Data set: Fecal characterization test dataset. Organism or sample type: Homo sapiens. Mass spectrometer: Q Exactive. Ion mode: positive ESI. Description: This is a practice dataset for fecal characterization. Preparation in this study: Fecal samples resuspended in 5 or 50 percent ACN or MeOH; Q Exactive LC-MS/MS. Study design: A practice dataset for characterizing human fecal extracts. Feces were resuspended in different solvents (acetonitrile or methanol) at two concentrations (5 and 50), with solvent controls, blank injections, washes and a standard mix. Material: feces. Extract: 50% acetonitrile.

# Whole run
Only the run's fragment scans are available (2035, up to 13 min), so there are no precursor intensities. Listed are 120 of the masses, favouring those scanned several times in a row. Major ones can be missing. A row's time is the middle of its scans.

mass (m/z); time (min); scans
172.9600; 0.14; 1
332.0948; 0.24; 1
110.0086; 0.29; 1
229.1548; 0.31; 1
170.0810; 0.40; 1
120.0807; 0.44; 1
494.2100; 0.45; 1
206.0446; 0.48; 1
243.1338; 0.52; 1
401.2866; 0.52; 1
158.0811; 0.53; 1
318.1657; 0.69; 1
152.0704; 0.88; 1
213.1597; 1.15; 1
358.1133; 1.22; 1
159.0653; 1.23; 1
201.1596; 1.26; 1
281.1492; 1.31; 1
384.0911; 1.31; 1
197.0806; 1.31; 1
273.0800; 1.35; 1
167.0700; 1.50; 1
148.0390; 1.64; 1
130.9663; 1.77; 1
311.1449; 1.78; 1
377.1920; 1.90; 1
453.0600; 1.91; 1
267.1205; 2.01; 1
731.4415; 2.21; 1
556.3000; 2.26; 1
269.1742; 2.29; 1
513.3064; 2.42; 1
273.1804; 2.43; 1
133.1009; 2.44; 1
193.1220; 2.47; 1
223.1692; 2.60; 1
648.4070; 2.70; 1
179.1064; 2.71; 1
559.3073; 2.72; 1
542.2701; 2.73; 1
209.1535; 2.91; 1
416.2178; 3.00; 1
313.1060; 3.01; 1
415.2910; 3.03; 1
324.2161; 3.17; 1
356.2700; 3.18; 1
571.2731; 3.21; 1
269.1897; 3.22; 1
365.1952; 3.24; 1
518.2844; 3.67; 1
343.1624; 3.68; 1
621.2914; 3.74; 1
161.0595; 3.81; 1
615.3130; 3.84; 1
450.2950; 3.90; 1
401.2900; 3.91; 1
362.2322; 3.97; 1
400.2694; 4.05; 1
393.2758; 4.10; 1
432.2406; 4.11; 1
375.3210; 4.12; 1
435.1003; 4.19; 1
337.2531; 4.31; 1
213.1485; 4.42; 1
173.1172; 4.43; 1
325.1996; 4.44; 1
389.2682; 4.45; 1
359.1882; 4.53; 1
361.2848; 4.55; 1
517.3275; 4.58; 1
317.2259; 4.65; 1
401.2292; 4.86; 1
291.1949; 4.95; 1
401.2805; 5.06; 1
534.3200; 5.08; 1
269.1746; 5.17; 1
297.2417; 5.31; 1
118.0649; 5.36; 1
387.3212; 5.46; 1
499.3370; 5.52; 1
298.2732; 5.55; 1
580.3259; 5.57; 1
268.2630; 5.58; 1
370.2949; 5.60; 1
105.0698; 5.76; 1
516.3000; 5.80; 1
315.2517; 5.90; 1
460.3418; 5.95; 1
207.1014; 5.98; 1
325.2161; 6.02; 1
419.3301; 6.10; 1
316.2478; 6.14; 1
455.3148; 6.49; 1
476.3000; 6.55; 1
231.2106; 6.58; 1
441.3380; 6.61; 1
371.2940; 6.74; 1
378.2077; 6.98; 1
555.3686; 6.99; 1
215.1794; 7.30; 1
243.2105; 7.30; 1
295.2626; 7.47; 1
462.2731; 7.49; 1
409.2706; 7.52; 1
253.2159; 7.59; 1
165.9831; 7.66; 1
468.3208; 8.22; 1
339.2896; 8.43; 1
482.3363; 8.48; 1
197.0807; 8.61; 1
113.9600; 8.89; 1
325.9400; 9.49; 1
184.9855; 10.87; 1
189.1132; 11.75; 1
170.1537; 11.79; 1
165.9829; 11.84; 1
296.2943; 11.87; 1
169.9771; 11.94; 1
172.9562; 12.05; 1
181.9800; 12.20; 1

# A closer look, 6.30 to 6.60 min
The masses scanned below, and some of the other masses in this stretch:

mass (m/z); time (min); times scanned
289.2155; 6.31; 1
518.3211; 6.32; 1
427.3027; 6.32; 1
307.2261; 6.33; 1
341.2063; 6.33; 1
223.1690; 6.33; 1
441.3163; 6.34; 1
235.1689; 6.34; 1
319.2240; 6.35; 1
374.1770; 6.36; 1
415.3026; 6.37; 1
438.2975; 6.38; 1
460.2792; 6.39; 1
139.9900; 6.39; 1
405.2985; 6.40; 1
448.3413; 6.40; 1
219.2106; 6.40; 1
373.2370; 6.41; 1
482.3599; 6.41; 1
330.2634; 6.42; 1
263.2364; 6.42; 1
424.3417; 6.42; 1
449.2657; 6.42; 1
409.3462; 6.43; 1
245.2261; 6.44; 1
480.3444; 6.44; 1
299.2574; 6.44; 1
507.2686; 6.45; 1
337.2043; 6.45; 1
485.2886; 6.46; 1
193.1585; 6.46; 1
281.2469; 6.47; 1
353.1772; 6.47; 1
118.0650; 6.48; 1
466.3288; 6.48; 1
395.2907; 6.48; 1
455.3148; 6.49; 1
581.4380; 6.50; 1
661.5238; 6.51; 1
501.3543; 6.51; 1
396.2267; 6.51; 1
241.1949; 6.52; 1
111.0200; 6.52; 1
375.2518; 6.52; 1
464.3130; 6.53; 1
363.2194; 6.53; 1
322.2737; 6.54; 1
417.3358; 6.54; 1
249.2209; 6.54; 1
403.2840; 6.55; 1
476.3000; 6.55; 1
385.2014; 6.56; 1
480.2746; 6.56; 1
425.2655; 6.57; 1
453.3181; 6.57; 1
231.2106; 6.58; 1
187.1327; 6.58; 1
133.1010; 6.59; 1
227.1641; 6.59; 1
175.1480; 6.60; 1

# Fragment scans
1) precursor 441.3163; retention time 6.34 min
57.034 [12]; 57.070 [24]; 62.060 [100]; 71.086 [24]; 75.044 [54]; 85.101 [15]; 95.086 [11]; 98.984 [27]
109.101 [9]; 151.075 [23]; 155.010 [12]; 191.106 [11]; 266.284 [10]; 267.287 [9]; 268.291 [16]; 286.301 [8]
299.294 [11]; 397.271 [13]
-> Fragments with one fitting formula: 109.101 C8H13+, 95.086 C7H11+, 85.101 C6H13+, 75.044 C3H7O2+, 71.086 C5H11+, 62.060 C2H8NO+, 57.070 C4H9+, 57.034 C3H5O+.

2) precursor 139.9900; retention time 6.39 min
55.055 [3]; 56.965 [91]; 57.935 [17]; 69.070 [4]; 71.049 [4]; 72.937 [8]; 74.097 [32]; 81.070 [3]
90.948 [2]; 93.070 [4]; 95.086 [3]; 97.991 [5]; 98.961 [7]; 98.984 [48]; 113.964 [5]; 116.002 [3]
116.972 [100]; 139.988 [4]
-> Reads as inorganic or metal-containing ion.

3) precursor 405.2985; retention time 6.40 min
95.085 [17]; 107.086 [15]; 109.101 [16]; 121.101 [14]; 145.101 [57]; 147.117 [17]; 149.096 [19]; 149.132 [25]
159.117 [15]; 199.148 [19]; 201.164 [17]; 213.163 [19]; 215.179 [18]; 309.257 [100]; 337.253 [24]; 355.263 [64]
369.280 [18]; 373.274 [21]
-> C25H40O4, seen as [M+H]+. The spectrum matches methyl (3alpha)-3-hydroxy-12-oxocholan-24-oate, C12CCC3CC(O)CCC3(C)C1CC(=O)C1(C)C(C(C)CCC(=O)OC)CCC21 (MSI level 2). (Lipids and lipid-like molecules / Steroids and steroid derivatives).
Annotated peaks:
95.085 C7H11+
107.086 C8H11+
109.101 C8H13+
121.101 C9H13+
145.101 C11H13+
147.117 C11H15+
149.132 C11H17+
159.117 C12H15+
199.148 C15H19+
201.164 C15H21+
213.163 C16H21+
215.179 C16H23+
309.257 C23H33+
337.253 C24H33O+
355.263 C24H35O2+
373.274 C24H37O3+ (CH4O lost)

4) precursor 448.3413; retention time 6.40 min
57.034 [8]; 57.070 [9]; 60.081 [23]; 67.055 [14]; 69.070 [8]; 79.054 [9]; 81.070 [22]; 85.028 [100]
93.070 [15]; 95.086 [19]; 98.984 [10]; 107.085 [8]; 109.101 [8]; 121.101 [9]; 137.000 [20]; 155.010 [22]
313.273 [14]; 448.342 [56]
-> Ion formula C27H46NO4+; adduct and structure open. Likely class: Fatty Acyls.
Annotated peaks:
57.034 C3H5O+
57.070 C4H9+
60.081 C3H10N+
67.055 C5H7+
69.070 C5H9+
79.054 C6H7+
81.070 C6H9+
85.028 C4H5O2+
93.070 C7H9+
95.086 C7H11+
107.085 C8H11+
109.101 C8H13+
121.101 C9H13+
313.273 C19H37O3+
448.342 C27H46NO4+ (precursor)

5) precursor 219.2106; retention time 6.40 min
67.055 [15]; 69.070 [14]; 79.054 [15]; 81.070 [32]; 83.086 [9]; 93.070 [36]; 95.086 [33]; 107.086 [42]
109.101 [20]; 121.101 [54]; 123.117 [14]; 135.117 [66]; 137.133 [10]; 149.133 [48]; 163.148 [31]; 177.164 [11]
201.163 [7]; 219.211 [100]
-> Ion formula C16H27+; adduct and structure open.
Annotated peaks:
67.055 C5H7+
69.070 C5H9+
79.054 C6H7+
81.070 C6H9+
83.086 C6H11+
93.070 C7H9+
95.086 C7H11+
107.086 C8H11+
109.101 C8H13+
121.101 C9H13+ (C7H14 lost)
123.117 C9H15+ (C7H12 lost)
135.117 C10H15+ (C6H12 lost)
137.133 C10H17+ (C6H10 lost)
149.133 C11H17+ (C5H10 lost)
163.148 C12H19+ (C4H8 lost)
177.164 C13H21+ (C3H6 lost)
219.211 C16H27+ (precursor)

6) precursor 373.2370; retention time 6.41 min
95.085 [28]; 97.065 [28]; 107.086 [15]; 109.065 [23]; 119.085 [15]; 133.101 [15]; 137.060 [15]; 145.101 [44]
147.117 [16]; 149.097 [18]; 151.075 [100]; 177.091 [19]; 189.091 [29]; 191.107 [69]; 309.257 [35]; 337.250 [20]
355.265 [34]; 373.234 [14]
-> [M+H]+ of C23H32O4; a weak lead is 9'-carboxy-gamma-tocotrienol, CC(=CCCC1(C)CCc2cc(O)c(C)c(C)c2O1)CCC=C(C)C(=O)O or something close to it.
Structure candidates for C23H32O4 [M+H]+, most likely first:
9'-carboxy-gamma-tocotrienol, CC(=CCCC1(C)CCc2cc(O)c(C)c(C)c2O1)CCC=C(C)C(=O)O (0.43)
COc1cc(C)c2c(c1)CCC(C)(CCC=C(C)CC=CC(C)C(=O)O)O2 (0.12)
COc1cc(C)c2c(c1)CCC(C)(CC(=O)C=C(C)CCC=C(C)CO)O2 (0.05)
something else (0.40)
Annotated peaks:
95.085 C7H11+
97.065 C6H9O+
107.086 C8H11+
109.065 C7H9O+
119.085 C9H11+
133.101 C10H13+
137.060 C8H9O2+
145.101 C11H13+
147.117 C11H15+
149.097 C10H13O+
151.075 C9H11O2+
177.091 C11H13O2+
189.091 C12H13O2+
191.107 C12H15O2+
373.234 C23H33O4+ (precursor)

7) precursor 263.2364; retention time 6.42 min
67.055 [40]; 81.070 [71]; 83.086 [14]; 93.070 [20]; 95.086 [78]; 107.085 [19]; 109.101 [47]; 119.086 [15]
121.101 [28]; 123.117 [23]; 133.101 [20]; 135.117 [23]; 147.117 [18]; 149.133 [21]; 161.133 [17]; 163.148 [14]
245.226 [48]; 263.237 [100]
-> Ion formula C18H31O+; adduct and structure open.
Annotated peaks:
67.055 C5H7+
81.070 C6H9+
83.086 C6H11+
93.070 C7H9+
95.086 C7H11+
107.085 C8H11+
109.101 C8H13+
119.086 C9H11+
121.101 C9H13+
123.117 C9H15+
133.101 C10H13+
135.117 C10H15+
147.117 C11H15+
149.133 C11H17+
161.133 C12H17+
163.148 C12H19+
245.226 C18H29+ (H2O lost)
263.237 C18H31O+ (precursor)

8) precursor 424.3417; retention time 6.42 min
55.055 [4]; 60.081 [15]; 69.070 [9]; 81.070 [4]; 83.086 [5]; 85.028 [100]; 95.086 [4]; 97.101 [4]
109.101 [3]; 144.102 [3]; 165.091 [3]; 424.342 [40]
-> Ion formula C25H46NO4+; adduct and structure open. Likely class: Fatty Acyls.
Annotated peaks:
60.081 C3H10N+
69.070 C5H9+
83.086 C6H11+
85.028 C4H5O2+
95.086 C7H11+
424.342 C25H46NO4+ (precursor)

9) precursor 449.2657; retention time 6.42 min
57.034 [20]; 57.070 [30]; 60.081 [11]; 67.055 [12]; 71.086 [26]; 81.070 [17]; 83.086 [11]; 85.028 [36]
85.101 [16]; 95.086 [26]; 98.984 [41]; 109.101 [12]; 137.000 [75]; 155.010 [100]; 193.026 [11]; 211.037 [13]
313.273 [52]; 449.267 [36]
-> Fragments with one fitting formula: 109.101 C8H13+, 95.086 C7H11+, 85.101 C6H13+, 85.028 C4H5O2+, 83.086 C6H11+, 81.070 C6H9+, 71.086 C5H11+, 67.055 C5H7+, 60.081 C3H10N+, 57.070 C4H9+, 57.034 C3H5O+.

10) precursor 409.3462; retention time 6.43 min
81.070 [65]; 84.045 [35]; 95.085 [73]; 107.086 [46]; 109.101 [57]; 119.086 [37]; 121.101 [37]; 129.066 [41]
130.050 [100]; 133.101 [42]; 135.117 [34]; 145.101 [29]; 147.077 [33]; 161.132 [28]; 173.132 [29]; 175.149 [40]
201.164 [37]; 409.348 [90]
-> Ion formula C29H45O+; adduct and structure open.
Annotated peaks:
81.070 C6H9+
95.085 C7H11+
107.086 C8H11+
109.101 C8H13+
119.086 C9H11+
121.101 C9H13+
133.101 C10H13+
135.117 C10H15+
145.101 C11H13+
161.132 C12H17+
173.132 C13H17+
175.149 C13H19+
201.164 C15H21+
409.348 C29H45O+ (precursor)

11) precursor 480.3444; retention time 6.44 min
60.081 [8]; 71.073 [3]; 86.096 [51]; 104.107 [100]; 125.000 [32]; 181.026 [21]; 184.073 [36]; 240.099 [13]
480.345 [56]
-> Ion formula C24H51NO6P+; adduct and structure open. Likely class: Glycerophospholipids.
Annotated peaks:
60.081 C3H10N+
86.096 C5H12N+
104.107 C5H14NO+
125.000 C2H6O4P+
181.026 C5H10O5P+
184.073 C5H15NO4P+
240.099 C8H19NO5P+
480.345 C24H51NO6P+ (precursor)

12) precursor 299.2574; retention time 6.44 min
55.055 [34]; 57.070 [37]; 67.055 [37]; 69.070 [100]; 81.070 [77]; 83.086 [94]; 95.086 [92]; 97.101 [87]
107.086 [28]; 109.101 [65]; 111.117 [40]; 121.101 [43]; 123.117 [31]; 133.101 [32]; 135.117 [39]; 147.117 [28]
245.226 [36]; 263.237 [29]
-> Ion formula C18H35O3+; adduct and structure open.
Annotated peaks:
55.055 C4H7+
57.070 C4H9+
67.055 C5H7+
69.070 C5H9+
81.070 C6H9+
83.086 C6H11+
95.086 C7H11+
97.101 C7H13+
107.086 C8H11+
109.101 C8H13+
111.117 C8H15+
121.101 C9H13+
123.117 C9H15+
133.101 C10H13+
135.117 C10H15+
147.117 C11H15+
245.226 C18H29+ (3 H2O lost)
263.237 C18H31O+ (2 H2O lost)

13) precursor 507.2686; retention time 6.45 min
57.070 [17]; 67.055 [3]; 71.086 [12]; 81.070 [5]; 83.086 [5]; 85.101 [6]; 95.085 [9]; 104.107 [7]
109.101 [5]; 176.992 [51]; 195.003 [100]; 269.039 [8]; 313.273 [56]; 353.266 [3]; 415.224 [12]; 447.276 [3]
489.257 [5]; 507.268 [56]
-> Lipid LPG 16:0 (C22H45O9P, [M+Na]+); chains and positions are not fixed.
Annotated peaks:
57.070 C4H9+
71.086 C5H11+
81.070 C6H9+
83.086 C6H11+
85.101 C6H13+
95.085 C7H11+
109.101 C8H13+
176.992 C3H7NaO5P+
195.003 C3H9NaO6P+
313.273 C19H37O3+
415.224 C21H36O6P+
489.257 C22H43NaO8P+ (H2O lost)
507.268 C22H45NaO9P+ (precursor)

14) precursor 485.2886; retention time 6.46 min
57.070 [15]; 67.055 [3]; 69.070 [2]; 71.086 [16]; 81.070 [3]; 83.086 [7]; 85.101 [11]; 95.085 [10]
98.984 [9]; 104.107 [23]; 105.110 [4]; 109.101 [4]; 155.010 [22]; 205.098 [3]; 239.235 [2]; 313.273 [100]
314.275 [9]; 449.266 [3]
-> Comes out with scan 13, and the two masses fit one molecule, C22H45O9P, as [M+Na]+ there and [M+H]+ here. Tentatively the lipid LPG 16:0 (C22H45O9P, [M+H]+).
Annotated peaks:
57.070 C4H9+
71.086 C5H11+
83.086 C6H11+
85.101 C6H13+
95.085 C7H11+
98.984 H4O4P+
109.101 C8H13+
155.010 C3H8O5P+
313.273 C19H37O3+

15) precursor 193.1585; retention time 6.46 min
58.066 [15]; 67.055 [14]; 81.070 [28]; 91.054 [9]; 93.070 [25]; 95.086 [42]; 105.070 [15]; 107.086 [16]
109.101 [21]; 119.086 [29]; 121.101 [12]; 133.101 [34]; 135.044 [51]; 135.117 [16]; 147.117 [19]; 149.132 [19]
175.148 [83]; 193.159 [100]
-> Ion C13H21O+, likely [M+H]+ of C13H20O; structure open.
Annotated peaks:
67.055 C5H7+
81.070 C6H9+
91.054 C7H7+
93.070 C7H9+
95.086 C7H11+ (C6H10O lost)
105.070 C8H9+ (C5H12O lost)
107.086 C8H11+ (C5H10O lost)
109.101 C8H13+ (C5H8O lost)
119.086 C9H11+ (C4H10O lost)
121.101 C9H13+ (C4H8O lost)
133.101 C10H13+ (C3H8O lost)
135.117 C10H15+ (C3H6O lost)
147.117 C11H15+ (C2H6O lost)
149.132 C11H17+ (C2H4O lost)
175.148 C13H19+ (H2O lost)
193.159 C13H21O+ (precursor)

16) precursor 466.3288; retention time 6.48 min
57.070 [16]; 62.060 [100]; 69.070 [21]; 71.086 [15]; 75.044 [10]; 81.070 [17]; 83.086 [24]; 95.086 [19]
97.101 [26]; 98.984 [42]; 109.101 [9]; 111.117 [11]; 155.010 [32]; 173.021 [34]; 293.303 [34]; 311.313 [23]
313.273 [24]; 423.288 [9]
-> Ion C23H49NO6P+, likely [M+H]+ of C23H48NO6P; structure open. Likely class: Glycerophospholipids.
Annotated peaks:
57.070 C4H9+
62.060 C2H8NO+
69.070 C5H9+
71.086 C5H11+
75.044 C3H7O2+
81.070 C6H9+
83.086 C6H11+
95.086 C7H11+
97.101 C7H13+
98.984 H4O4P+
109.101 C8H13+
111.117 C8H15+
155.010 C3H8O5P+
173.021 C3H10O6P+
313.273 C19H37O3+
423.288 C21H44O6P+ (C2H5N lost)

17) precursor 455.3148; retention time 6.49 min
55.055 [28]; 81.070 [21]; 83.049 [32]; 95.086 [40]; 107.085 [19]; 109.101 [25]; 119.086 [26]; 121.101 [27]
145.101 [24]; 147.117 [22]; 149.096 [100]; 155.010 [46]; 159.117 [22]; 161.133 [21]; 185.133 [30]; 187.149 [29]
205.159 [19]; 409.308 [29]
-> Ion formula probably C29H43O4+.
Structure candidates for C29H42O4 [M+H]+, most likely first:
CC1(C)CCC2(C(=O)O)CCC3C(=CC(=O)C4C3(C)CCC3C(C)(C)C(=O)CCC34C)C2C1 (0.11)
CC1C(=O)CCC2(C)C3=CC(=O)C4C5CC(C)(C)CCC5(C(=O)O)CCC4(C)C3(C)CCC12 (0.04)
something else (0.85)
Annotated peaks:
55.055 C4H7+
81.070 C6H9+
83.049 C5H7O+
95.086 C7H11+
107.085 C8H11+
109.101 C8H13+
119.086 C9H11+
121.101 C9H13+
145.101 C11H13+
147.117 C11H15+
149.096 C10H13O+
159.117 C12H15+
161.133 C12H17+
185.133 C14H17+
187.149 C14H19+
205.159 C14H21O+

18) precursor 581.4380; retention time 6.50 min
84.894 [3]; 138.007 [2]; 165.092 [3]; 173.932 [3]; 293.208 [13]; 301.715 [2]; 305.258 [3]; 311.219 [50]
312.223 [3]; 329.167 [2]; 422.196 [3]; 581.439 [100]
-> Ion C32H62NaO7+, likely [M+Na]+ of C32H62O7; structure open.
Annotated peaks:
165.092 C10H13O2+
293.208 C16H30NaO3+
311.219 C16H32NaO4+
581.439 C32H62NaO7+ (precursor)

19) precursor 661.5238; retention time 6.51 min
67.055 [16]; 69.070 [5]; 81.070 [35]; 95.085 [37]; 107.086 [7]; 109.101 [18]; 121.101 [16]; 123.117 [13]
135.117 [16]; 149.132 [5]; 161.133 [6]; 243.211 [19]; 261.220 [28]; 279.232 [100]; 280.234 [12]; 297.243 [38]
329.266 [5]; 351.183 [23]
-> Candidate ion formulas, none certain: C37H73O9+, score 0.74. If right, neutral C37H72O9, [M+H]+. Assuming C37H73O9+: fragments: 297.243 C18H33O3+, 279.232 C18H31O2+, 261.220 C18H29O+, 243.211 C18H27+, 161.133 C12H17+, 149.132 C11H17+, 135.117 C10H15+, 123.117 C9H15+, 121.101 C9H13+, 109.101 C8H13+, 107.086 C8H11+, 95.085 C7H11+, 81.070 C6H9+, 69.070 C5H9+, 67.055 C5H7+.

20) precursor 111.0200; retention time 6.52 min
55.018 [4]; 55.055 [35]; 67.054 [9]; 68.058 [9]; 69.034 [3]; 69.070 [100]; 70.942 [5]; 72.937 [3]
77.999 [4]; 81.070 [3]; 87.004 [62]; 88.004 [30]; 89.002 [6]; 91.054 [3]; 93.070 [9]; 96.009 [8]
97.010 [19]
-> Unassigned.

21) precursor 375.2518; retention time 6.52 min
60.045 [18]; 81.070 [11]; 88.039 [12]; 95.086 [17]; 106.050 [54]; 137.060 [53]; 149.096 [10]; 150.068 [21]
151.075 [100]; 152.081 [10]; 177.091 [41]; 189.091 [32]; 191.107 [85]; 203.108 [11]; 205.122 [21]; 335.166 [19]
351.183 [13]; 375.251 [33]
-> Ion C23H35O4+, likely [M+H]+ of C23H34O4; structure open.
Structure candidates for C23H34O4 [M+H]+, most likely first:
CC(=CCCC1(C)CCc2cc(O)c(C)c(C)c2O1)CCCC(C)C(=O)O (0.31)
COc1cc(C)c2c(c1)CCC(C)(CCCC(C)CC=CC(C)C(=O)O)O2 (in silico) (0.03)
something else (0.66)
Annotated peaks:
81.070 C6H9+
95.086 C7H11+
137.060 C8H9O2+
149.096 C10H13O+
150.068 C9H10O2+•
151.075 C9H11O2+
177.091 C11H13O2+
189.091 C12H13O2+
191.107 C12H15O2+
203.108 C13H15O2+
205.122 C13H17O2+
375.251 C23H35O4+ (precursor)

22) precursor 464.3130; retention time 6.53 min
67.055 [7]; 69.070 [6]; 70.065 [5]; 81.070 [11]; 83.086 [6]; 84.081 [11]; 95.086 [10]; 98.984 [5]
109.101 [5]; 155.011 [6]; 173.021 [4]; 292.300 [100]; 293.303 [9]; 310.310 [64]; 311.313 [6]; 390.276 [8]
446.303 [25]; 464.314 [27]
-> Ion C23H47NO6P+, likely [M+H]+ of C23H46NO6P; structure open. Likely class: Glycerophospholipids.
Structure candidates for C23H46NO6P [M+H]+, most likely first:
CCCCCC=CCC=CCCCCCCCCNCCOP(=O)(O)OCC(O)CO (in silico) (0.13)
something else (0.87)
Annotated peaks:
67.055 C5H7+
69.070 C5H9+
70.065 C4H8N+
81.070 C6H9+
83.086 C6H11+
84.081 C5H10N+
95.086 C7H11+
98.984 H4O4P+
109.101 C8H13+
155.011 C3H8O5P+
173.021 C3H10O6P+
292.300 C20H38N+
310.310 C20H40NO+
390.276 C20H41NO4P+ (C3H6O2 lost)
446.303 C23H45NO5P+ (H2O lost)
464.314 C23H47NO6P+ (precursor)

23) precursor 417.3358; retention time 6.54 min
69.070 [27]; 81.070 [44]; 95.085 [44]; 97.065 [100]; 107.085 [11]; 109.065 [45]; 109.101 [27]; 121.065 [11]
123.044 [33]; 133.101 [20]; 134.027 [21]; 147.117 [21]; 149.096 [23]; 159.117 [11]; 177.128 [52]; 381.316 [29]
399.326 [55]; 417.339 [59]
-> Ion formula C27H45O3+; adduct and structure open. Likely class: Steroids and steroid derivatives.
Annotated peaks:
69.070 C5H9+
81.070 C6H9+
95.085 C7H11+
97.065 C6H9O+
107.085 C8H11+
109.065 C7H9O+
109.101 C8H13+
121.065 C8H9O+
123.044 C7H7O2+
133.101 C10H13+
147.117 C11H15+
149.096 C10H13O+
159.117 C12H15+
177.128 C12H17O+
381.316 C27H41O+ (2 H2O lost)
399.326 C27H43O2+ (H2O lost)
417.339 C27H45O3+ (precursor)

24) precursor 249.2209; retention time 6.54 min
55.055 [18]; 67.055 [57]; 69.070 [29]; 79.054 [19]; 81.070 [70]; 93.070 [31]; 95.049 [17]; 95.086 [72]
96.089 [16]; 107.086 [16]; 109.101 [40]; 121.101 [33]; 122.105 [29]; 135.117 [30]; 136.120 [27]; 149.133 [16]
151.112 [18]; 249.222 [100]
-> Ion formula C17H29O+; adduct and structure open.
Annotated peaks:
55.055 C4H7+
67.055 C5H7+
69.070 C5H9+
79.054 C6H7+
81.070 C6H9+
93.070 C7H9+
95.049 C6H7O+
95.086 C7H11+
107.086 C8H11+
109.101 C8H13+
121.101 C9H13+
135.117 C10H15+
149.133 C11H17+
151.112 C10H15O+ (C7H14 lost)
249.222 C17H29O+ (precursor)

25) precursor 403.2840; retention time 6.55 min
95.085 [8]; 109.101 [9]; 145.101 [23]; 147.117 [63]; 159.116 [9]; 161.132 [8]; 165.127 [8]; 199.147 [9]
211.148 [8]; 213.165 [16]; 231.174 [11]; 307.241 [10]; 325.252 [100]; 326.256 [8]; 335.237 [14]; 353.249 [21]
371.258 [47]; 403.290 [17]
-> Ion C25H39O4+, likely [M+H]+ of C25H38O4; structure open. Likely class: Steroids and steroid derivatives.
Structure candidates for C25H38O4 [M+H]+, most likely first:
COC(=O)CCC(C)C1CCC2C3CCC4CC(=O)CCC4(C)C3CC(=O)C12C (0.27)
COC(=O)CCC(C)C1CCC2C3CCC4CC5CCC4(C)C3(O5)C(=O)CC12C (0.05)
COC(=O)CCC(C)C1CCC2C3C(=O)CC4CCCCC4(C)C3C(=O)CC12C (0.03)
something else (0.65)
Annotated peaks:
95.085 C7H11+
109.101 C8H13+
145.101 C11H13+
147.117 C11H15+
159.116 C12H15+
161.132 C12H17+
165.127 C11H17O+
199.147 C15H19+
211.148 C16H19+
213.165 C16H21+
231.174 C16H23O+
307.241 C23H31+
325.252 C23H33O+ (C2H6O3 lost)
335.237 C24H31O+
353.249 C24H33O2+
371.258 C24H35O3+ (CH4O lost)

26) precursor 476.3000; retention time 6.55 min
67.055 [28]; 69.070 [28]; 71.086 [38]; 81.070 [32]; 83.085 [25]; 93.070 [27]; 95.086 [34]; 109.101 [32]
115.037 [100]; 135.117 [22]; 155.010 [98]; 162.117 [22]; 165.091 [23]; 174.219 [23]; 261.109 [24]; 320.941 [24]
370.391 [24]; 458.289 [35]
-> Ion formula probably C27H42NO6+. Some main peaks are unassigned, so the spectrum may be mixed.

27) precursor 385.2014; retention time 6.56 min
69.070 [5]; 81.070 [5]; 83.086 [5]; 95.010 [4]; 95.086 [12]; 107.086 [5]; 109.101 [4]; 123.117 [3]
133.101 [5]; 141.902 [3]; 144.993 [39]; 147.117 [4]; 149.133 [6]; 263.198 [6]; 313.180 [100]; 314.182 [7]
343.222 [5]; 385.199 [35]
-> Ion formula probably C18H34NaO5S+.
Structure candidates for C18H34O5S [M+Na]+, most likely first:
CCCCCCCCCCCCOC(=O)CCS(=O)CCC(=O)O (in silico) (0.13)
something else (0.87)
Annotated peaks:
69.070 C5H9+
81.070 C6H9+
83.086 C6H11+
95.086 C7H11+
107.086 C8H11+
133.101 C10H13+
144.993 C3H6NaO3S+
147.117 C11H15+
149.133 C11H17+
263.198 C15H28NaO2+
313.180 C15H30NaO3S+ (C3H4O2 lost)
385.199 C18H34NaO5S+ (precursor)

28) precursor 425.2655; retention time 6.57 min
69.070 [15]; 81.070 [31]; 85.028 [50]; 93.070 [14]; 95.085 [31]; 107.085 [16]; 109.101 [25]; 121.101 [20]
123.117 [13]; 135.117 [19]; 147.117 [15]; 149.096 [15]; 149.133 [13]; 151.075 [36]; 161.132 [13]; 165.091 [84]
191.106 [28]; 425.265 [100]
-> Comes out with scan 25, and the two masses fit one molecule, C25H38O4, as [M+H]+ there and [M+Na]+ here. That would make the ion C25H38NaO4+.
Annotated peaks:
69.070 C5H9+
81.070 C6H9+
85.028 C4H5O2+
93.070 C7H9+
95.085 C7H11+
107.085 C8H11+
109.101 C8H13+
121.101 C9H13+
123.117 C9H15+
135.117 C10H15+
147.117 C11H15+
149.096 C10H13O+
149.133 C11H17+
151.075 C9H11O2+
161.132 C12H17+
165.091 C10H13O2+
191.106 C12H15O2+
425.265 C25H38NaO4+ (precursor)

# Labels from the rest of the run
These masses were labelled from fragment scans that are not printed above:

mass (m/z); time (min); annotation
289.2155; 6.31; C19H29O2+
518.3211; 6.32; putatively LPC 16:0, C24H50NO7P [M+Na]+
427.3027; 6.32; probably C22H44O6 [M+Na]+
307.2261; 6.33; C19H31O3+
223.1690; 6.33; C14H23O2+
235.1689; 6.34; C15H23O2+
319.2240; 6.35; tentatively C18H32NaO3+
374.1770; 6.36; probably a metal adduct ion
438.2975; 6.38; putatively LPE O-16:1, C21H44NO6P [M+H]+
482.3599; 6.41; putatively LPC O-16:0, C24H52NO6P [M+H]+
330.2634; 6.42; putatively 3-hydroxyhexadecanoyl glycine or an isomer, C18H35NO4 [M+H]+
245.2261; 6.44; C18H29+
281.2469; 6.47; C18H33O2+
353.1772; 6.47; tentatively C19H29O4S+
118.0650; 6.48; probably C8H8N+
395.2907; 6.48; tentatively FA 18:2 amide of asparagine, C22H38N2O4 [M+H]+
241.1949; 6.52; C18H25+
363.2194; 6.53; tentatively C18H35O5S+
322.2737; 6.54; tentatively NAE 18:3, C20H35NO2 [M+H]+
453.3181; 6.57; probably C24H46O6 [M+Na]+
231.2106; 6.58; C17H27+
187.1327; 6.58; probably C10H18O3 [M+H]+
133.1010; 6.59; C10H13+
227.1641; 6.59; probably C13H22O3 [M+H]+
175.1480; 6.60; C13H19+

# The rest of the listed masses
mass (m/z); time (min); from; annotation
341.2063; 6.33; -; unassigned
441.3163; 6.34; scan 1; unassigned
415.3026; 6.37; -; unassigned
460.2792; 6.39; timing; probably [M+Na]+ of the molecule that gives 438.2975 (putatively LPE O-16:1)
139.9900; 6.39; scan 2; probably an inorganic or metal-containing ion
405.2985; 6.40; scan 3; putatively methyl (3alpha)-3-hydroxy-12-oxocholan-24-oate, C25H40O4 [M+H]+
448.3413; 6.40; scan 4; C27H46NO4+
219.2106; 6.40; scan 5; C16H27+
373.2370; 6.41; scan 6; tentatively 9'-carboxy-gamma-tocotrienol or an isomer, C23H32O4 [M+H]+
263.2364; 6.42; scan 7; C18H31O+
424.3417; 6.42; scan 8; C25H46NO4+
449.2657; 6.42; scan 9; unassigned
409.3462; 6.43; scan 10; C29H45O+
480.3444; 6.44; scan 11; C24H51NO6P+
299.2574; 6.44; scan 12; C18H35O3+
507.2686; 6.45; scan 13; LPG 16:0, C22H45O9P [M+Na]+
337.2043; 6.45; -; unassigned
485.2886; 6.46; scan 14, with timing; probably [M+H]+ of the molecule that gives 507.2686 (LPG 16:0)
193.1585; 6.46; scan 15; probably C13H20O [M+H]+
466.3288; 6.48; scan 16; probably C23H48NO6P [M+H]+
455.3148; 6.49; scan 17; tentatively C29H43O4+
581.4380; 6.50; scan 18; probably C32H62O7 [M+Na]+
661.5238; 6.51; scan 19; unassigned
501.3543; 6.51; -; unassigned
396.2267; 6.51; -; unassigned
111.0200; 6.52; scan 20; unassigned
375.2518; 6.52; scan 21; probably C23H34O4 [M+H]+
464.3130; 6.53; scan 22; probably C23H46NO6P [M+H]+
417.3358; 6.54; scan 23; C27H45O3+
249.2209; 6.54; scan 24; C17H29O+
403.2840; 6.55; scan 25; probably C25H38O4 [M+H]+
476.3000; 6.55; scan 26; tentatively C27H42NO6+ (the spectrum may be mixed)
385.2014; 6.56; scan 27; tentatively C18H34NaO5S+
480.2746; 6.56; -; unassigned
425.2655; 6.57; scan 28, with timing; probably [M+Na]+ of the molecule that gives 403.2840 (C25H38O4)

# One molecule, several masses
- At 6.38 min, 2 masses probably come from one molecule, putatively LPE O-16:1 (C21H44NO6P): 438.2975 [M+H]+ and 460.2792 [M+Na]+.
- At 6.45 min, 2 masses probably come from one molecule, LPG 16:0 (C22H45O9P): 507.2686 [M+Na]+ and 485.2886 [M+H]+.
- At 6.55 min, 2 masses probably come from one molecule, C25H38O4: 403.2840 [M+H]+ and 425.2655 [M+Na]+.